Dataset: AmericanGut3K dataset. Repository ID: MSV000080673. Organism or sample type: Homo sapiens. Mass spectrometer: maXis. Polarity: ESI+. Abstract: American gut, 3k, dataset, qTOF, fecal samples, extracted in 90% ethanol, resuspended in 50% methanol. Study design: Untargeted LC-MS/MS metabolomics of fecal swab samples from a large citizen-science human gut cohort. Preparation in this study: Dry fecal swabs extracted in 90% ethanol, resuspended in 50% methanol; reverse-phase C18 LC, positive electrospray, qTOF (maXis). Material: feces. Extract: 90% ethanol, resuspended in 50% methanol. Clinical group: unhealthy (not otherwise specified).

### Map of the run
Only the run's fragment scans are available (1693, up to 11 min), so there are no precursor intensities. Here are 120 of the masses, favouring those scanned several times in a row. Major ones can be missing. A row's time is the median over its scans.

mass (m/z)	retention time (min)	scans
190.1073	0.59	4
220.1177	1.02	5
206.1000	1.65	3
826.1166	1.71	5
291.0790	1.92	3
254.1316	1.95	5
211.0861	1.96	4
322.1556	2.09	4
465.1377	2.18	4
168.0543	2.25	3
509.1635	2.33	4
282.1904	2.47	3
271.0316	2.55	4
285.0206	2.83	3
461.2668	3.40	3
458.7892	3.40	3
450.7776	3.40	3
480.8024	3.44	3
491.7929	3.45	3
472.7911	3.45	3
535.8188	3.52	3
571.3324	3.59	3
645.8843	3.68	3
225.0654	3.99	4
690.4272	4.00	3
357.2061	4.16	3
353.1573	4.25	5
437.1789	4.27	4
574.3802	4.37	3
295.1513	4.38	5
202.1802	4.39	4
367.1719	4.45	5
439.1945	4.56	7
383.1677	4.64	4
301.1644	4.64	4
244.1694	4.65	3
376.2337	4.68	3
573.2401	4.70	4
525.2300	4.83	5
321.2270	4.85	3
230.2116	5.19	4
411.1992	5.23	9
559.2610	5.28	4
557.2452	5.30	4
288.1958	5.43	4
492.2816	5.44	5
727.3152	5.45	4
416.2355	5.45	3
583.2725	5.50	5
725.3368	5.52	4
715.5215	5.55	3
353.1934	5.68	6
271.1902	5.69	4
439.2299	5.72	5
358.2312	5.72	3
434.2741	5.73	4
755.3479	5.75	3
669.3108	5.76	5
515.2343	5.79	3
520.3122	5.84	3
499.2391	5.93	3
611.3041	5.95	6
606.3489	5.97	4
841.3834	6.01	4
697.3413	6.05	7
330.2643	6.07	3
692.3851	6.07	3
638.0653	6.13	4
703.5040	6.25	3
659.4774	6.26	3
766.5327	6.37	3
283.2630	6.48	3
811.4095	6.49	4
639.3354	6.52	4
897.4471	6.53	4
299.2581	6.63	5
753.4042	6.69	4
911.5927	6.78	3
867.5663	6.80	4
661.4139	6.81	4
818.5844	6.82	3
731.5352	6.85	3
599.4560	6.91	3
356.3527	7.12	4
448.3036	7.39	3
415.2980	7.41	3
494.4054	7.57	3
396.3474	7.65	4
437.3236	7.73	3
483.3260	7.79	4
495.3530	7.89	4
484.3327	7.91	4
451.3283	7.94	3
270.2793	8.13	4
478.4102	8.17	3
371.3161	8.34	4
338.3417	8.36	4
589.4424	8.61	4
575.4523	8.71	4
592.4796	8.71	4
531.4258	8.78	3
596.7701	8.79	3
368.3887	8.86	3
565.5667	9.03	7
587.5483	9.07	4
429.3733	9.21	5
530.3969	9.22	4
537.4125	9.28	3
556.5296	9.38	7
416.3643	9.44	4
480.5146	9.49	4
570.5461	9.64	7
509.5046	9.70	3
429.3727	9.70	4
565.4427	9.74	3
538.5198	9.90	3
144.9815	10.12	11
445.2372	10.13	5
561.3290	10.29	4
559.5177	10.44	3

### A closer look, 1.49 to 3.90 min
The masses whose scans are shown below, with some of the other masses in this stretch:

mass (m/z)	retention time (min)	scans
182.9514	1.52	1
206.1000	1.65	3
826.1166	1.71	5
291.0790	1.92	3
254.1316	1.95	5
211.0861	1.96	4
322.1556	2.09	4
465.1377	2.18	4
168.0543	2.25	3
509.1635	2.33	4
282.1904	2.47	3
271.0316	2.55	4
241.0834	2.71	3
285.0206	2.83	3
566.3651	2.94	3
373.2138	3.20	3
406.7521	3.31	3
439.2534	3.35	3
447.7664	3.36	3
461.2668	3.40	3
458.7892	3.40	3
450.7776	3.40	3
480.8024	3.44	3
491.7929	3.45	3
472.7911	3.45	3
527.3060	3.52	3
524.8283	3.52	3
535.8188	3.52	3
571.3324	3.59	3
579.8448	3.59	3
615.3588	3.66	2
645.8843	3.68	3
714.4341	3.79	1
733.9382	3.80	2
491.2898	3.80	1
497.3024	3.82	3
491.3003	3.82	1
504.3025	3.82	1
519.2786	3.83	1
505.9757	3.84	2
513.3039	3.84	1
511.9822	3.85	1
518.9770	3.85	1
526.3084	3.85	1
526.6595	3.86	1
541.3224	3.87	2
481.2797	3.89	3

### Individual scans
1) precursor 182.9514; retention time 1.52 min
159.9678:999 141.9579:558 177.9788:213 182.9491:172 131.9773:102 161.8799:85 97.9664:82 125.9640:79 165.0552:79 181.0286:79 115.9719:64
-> Likely inorganic or metal-containing ion.

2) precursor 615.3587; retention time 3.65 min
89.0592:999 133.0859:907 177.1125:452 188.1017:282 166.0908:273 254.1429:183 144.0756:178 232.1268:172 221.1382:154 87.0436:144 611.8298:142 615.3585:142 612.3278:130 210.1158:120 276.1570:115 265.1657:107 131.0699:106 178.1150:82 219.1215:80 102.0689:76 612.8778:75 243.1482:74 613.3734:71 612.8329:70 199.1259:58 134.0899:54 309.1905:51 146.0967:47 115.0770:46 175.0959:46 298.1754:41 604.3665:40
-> Ion formula C28H55O14+; adduct and structure open. This ion alone may not settle the call.
Fragment ions: 87.0436 = C4H7O2+; 89.0592 = C4H9O2+; 131.0699 = C6H11O3+; 133.0859 = C6H13O3+; 175.0959 = C8H15O4+; 177.1125 = C8H17O4+; 219.1215 = C10H19O5+; 221.1382 = C10H21O5+; 309.1905 = C14H29O7+; 615.3585 = C28H55O14+ precursor

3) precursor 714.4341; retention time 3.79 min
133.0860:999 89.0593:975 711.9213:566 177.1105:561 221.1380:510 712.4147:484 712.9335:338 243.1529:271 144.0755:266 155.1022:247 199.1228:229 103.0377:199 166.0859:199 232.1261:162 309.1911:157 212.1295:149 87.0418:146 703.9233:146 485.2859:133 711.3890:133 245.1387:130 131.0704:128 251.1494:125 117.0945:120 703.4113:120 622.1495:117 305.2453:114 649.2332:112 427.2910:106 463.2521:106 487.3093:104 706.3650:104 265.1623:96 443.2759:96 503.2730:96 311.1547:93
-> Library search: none. No confident formula. Low-mass fragments fit 144.0755 C5H10N3O2+, 133.0860 C6H13O3+, 131.0704 C6H11O3+, 103.0377 C4H7O3+, 89.0593 C4H9O2+. Commonly read as 133.0860 (polyethylene glycol unit), 89.0593 (polyethylene glycol unit), though other structures fit.

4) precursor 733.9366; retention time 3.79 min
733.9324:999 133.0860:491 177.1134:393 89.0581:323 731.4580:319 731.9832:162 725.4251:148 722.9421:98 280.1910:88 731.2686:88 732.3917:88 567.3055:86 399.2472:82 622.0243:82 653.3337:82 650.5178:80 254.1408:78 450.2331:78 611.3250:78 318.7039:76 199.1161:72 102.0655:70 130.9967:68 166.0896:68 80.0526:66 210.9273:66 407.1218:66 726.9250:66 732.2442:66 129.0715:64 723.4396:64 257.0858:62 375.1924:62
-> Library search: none. No confident formula. Low-mass fragments fit 133.0860 C6H13O3+, 102.0655 C3H8N3O+. Commonly read as 133.0860 (polyethylene glycol unit), though other structures fit.

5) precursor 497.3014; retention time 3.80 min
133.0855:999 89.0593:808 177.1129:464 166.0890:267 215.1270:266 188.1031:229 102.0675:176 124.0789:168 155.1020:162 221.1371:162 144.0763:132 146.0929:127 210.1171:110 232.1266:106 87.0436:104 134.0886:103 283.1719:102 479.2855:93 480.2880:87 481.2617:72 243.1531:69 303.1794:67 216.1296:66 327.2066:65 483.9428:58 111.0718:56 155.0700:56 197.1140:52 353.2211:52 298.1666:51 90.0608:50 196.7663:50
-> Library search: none. No confident formula. Low-mass fragments fit 89.0593 C4H9O2+, 87.0436 C4H7O2+. Commonly read as 89.0593 (polyethylene glycol unit), though other structures fit.

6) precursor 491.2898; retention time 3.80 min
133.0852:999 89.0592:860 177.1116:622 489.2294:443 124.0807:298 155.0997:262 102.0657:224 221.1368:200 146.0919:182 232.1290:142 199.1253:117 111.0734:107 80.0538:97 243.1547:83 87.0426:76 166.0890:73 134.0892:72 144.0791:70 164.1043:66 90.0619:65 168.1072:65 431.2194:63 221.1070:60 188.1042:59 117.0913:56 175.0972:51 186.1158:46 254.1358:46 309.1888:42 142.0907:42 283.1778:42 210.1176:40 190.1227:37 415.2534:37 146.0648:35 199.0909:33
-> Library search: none. No confident formula. Low-mass fragments fit 117.0913 C6H13O2+, 89.0592 C4H9O2+. Commonly read as 89.0592 (polyethylene glycol unit), though other structures fit.

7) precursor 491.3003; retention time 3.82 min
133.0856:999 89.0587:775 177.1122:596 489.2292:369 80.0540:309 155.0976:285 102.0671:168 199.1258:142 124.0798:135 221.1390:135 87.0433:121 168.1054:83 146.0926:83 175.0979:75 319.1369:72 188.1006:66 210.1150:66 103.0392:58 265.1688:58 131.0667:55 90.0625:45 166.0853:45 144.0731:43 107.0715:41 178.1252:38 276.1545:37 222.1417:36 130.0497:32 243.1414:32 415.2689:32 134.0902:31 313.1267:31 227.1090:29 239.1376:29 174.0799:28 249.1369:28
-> Ion formula probably C28H43O7+. This scan alone may not settle the call.
Fragment ions: 87.0433 = C4H7O2+; 103.0392 = C4H7O3+

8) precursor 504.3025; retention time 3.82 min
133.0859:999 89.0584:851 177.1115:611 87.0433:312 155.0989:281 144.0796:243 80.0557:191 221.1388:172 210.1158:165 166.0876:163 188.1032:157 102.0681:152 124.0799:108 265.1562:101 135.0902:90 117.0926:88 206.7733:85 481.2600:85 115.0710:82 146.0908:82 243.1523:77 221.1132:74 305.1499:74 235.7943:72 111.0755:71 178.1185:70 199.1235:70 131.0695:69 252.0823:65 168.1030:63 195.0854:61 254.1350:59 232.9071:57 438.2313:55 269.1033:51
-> Ion formula C21H46NO12+; adduct and structure open. This scan alone may not settle the call.
Fragment ions: 87.0433 = C4H7O2+; 131.0695 = C6H11O3+; 133.0859 = C6H13O3+; 144.0796 = C10H10N+; 177.1115 = C8H17O4+; 195.0854 = C7H15O6+; 221.1388 = C10H21O5+; 265.1562 = C19H21O+; 438.2313 = C19H36NO10+

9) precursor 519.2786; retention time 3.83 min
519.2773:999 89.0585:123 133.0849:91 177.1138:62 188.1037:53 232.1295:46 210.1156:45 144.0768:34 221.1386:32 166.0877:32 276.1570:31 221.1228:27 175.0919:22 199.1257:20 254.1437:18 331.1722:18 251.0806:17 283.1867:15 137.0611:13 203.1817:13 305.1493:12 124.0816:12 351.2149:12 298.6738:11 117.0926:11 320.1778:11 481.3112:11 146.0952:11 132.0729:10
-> C25H43O11+; most likely C25H42O11 as [M+H]+. No structure assigned. This scan alone may not settle the call.
Structure candidates for C25H42O11 [M+H]+, most likely first: O=Cc1ccc(OCCOCCOCCOCCOCCOCCOCCOCCOCCO)cc1 0.17; not listed 0.83
Fragment ions: 89.0585 = C4H9O2+; 133.0849 = C6H13O3+; 221.1386 = C10H21O5+; 331.1722 = C16H27O7+; 351.2149 = C20H31O5+; 519.2773 = C25H43O11+ precursor

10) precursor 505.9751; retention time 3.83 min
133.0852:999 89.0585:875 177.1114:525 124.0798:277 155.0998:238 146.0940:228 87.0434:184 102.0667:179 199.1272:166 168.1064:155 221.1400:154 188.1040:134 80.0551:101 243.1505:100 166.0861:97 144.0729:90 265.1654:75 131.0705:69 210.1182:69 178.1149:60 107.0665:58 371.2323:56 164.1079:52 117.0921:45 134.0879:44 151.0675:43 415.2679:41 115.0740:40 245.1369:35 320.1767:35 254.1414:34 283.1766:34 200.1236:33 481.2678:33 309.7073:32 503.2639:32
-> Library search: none. No confident formula. Low-mass fragments fit 131.0705 C6H11O3+, 89.0585 C4H9O2+, 87.0434 C4H7O2+. Commonly read as 89.0585 (polyethylene glycol unit), though other structures fit.

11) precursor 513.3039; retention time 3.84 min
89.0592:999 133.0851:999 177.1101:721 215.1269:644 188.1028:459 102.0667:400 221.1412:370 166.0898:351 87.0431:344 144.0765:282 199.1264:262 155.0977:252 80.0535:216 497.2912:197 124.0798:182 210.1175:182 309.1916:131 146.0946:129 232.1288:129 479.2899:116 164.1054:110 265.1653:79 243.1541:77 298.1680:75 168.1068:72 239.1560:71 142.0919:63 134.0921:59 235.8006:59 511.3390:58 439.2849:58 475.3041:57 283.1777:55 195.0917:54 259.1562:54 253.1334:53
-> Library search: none. No confident formula. Low-mass fragments fit 89.0592 C4H9O2+, 87.0431 C4H7O2+. Commonly read as 89.0592 (polyethylene glycol unit), though other structures fit.

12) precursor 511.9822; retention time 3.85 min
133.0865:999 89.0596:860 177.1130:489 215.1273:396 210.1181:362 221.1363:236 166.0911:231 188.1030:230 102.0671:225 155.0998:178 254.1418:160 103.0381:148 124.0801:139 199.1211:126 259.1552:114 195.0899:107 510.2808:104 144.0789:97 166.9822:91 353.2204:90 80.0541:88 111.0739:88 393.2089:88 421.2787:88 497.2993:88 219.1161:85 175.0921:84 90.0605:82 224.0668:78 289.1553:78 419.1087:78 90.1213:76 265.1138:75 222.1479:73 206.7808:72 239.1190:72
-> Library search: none. No confident formula. Low-mass fragments fit 133.0865 C6H13O3+, 103.0381 C4H7O3+, 89.0596 C4H9O2+. Commonly read as 133.0865 (polyethylene glycol unit), 89.0596 (polyethylene glycol unit), though other structures fit.

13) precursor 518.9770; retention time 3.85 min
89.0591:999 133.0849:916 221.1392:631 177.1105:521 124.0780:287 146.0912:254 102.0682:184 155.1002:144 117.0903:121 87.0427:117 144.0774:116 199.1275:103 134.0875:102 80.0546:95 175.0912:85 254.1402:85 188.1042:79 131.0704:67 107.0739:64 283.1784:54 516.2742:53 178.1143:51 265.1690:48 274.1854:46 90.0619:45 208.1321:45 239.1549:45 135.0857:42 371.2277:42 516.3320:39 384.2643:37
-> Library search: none. No confident formula. Low-mass fragments fit 146.0912 C5H12N3O2+, 131.0704 C6H11O3+, 89.0591 C4H9O2+. Commonly read as 89.0591 (polyethylene glycol unit), though other structures fit.

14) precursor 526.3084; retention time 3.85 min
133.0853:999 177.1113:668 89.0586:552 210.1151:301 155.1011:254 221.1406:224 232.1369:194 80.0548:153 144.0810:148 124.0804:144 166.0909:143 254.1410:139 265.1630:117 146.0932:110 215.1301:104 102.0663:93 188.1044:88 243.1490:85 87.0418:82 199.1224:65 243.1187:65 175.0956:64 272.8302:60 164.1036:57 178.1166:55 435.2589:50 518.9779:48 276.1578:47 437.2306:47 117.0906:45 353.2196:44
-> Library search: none. No confident formula. Low-mass fragments fit 144.0810 C10H10N+, 89.0586 C4H9O2+. Commonly read as 89.0586 (polyethylene glycol unit), though other structures fit.

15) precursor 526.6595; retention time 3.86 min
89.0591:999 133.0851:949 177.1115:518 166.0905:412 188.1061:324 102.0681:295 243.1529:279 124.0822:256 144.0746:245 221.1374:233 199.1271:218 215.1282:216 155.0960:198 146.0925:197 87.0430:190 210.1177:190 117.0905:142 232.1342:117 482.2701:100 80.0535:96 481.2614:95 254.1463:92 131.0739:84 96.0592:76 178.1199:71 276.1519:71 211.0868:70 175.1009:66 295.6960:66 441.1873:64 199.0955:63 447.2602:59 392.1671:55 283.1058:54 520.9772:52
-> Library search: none. No confident formula. Low-mass fragments fit 89.0591 C4H9O2+, 87.0430 C4H7O2+. Commonly read as 89.0591 (polyethylene glycol unit), though other structures fit.

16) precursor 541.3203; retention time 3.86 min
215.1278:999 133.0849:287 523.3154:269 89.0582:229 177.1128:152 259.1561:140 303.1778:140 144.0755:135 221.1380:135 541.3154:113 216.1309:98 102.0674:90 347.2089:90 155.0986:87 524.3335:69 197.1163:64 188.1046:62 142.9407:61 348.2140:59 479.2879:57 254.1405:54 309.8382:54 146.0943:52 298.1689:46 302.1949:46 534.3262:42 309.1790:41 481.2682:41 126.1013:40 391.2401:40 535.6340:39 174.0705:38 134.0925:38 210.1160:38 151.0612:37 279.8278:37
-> Ion formula probably C25H49O12+.
Structure candidates for C25H48O12 [M+H]+, most likely first: O=C(O)CCCCCCCC(=O)OCCOCCOCCOCCOCCOCCOCCOCCO (in silico) 0.17; not listed 0.83
Fragment ions: 133.0849 = C6H13O3+; 177.1128 = C8H17O4+; 197.1163 = C11H17O3+; 215.1278 = C11H19O4+; 221.1380 = C10H21O5+; 303.1778 = C15H27O6+; 541.3154 = C25H49O12+ precursor

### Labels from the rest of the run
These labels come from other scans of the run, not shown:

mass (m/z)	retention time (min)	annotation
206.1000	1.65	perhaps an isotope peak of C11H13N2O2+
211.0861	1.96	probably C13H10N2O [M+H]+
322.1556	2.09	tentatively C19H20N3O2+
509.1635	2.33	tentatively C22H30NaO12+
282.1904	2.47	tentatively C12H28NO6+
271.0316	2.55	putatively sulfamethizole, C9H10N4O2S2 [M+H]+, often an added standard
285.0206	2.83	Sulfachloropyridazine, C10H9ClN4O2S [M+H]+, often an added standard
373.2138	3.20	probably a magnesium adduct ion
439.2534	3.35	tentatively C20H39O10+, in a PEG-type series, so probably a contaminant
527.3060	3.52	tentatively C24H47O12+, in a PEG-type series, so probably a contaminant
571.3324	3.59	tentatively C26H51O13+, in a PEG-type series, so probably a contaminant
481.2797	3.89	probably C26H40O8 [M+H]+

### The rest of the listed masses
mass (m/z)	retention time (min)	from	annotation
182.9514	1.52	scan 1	probably an inorganic or metal-containing ion
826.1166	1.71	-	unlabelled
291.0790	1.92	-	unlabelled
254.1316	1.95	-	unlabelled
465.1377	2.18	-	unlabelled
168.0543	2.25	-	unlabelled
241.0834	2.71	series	probably a PEG-type polymer or detergent, one of a series 44.026 Da apart in neutral mass
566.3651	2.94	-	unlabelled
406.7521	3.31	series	probably a PEG-type polymer or detergent, one of a series 44.026 Da apart in neutral mass
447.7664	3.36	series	probably a PEG-type polymer or detergent, one of a series 44.026 Da apart in neutral mass
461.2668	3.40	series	probably a PEG-type polymer or detergent, one of a series 44.026 Da apart in neutral mass
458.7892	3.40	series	probably a PEG-type polymer or detergent, one of a series 44.026 Da apart in neutral mass
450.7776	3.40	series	probably a PEG-type polymer or detergent, one of a series 44.026 Da apart in neutral mass
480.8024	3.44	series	probably a PEG-type polymer or detergent, one of a series 44.026 Da apart in neutral mass
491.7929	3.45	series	probably a PEG-type polymer or detergent, one of a series 44.026 Da apart in neutral mass
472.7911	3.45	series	probably a PEG-type polymer or detergent, one of a series 44.026 Da apart in neutral mass
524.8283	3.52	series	probably a PEG-type polymer or detergent, one of a series 44.026 Da apart in neutral mass
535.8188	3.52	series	probably a PEG-type polymer or detergent, one of a series 44.026 Da apart in neutral mass
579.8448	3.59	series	probably a PEG-type polymer or detergent, one of a series 44.026 Da apart in neutral mass
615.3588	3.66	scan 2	probably C28H55O14+, in a PEG-type series, so probably a contaminant
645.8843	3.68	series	probably a PEG-type polymer or detergent, one of a series 44.026 Da apart in neutral mass
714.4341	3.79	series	probably a PEG-type polymer or detergent, one of a series 44.026 Da apart in neutral mass
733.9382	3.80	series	probably a PEG-type polymer or detergent, one of a series 44.026 Da apart in neutral mass
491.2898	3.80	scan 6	unlabelled
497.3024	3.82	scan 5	unlabelled
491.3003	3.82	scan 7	tentatively C28H43O7+, in a PEG-type series, so probably a contaminant
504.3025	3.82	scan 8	probably C21H46NO12+
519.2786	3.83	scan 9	probably C25H42O11 [M+H]+
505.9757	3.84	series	probably a PEG-type polymer or detergent, one of a series 44.026 Da apart in neutral mass
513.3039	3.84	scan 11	unlabelled
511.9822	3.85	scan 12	unlabelled
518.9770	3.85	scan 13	unlabelled
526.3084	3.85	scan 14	unlabelled
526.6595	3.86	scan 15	unlabelled
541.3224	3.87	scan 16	tentatively C25H49O12+, in a PEG-type series, so probably a contaminant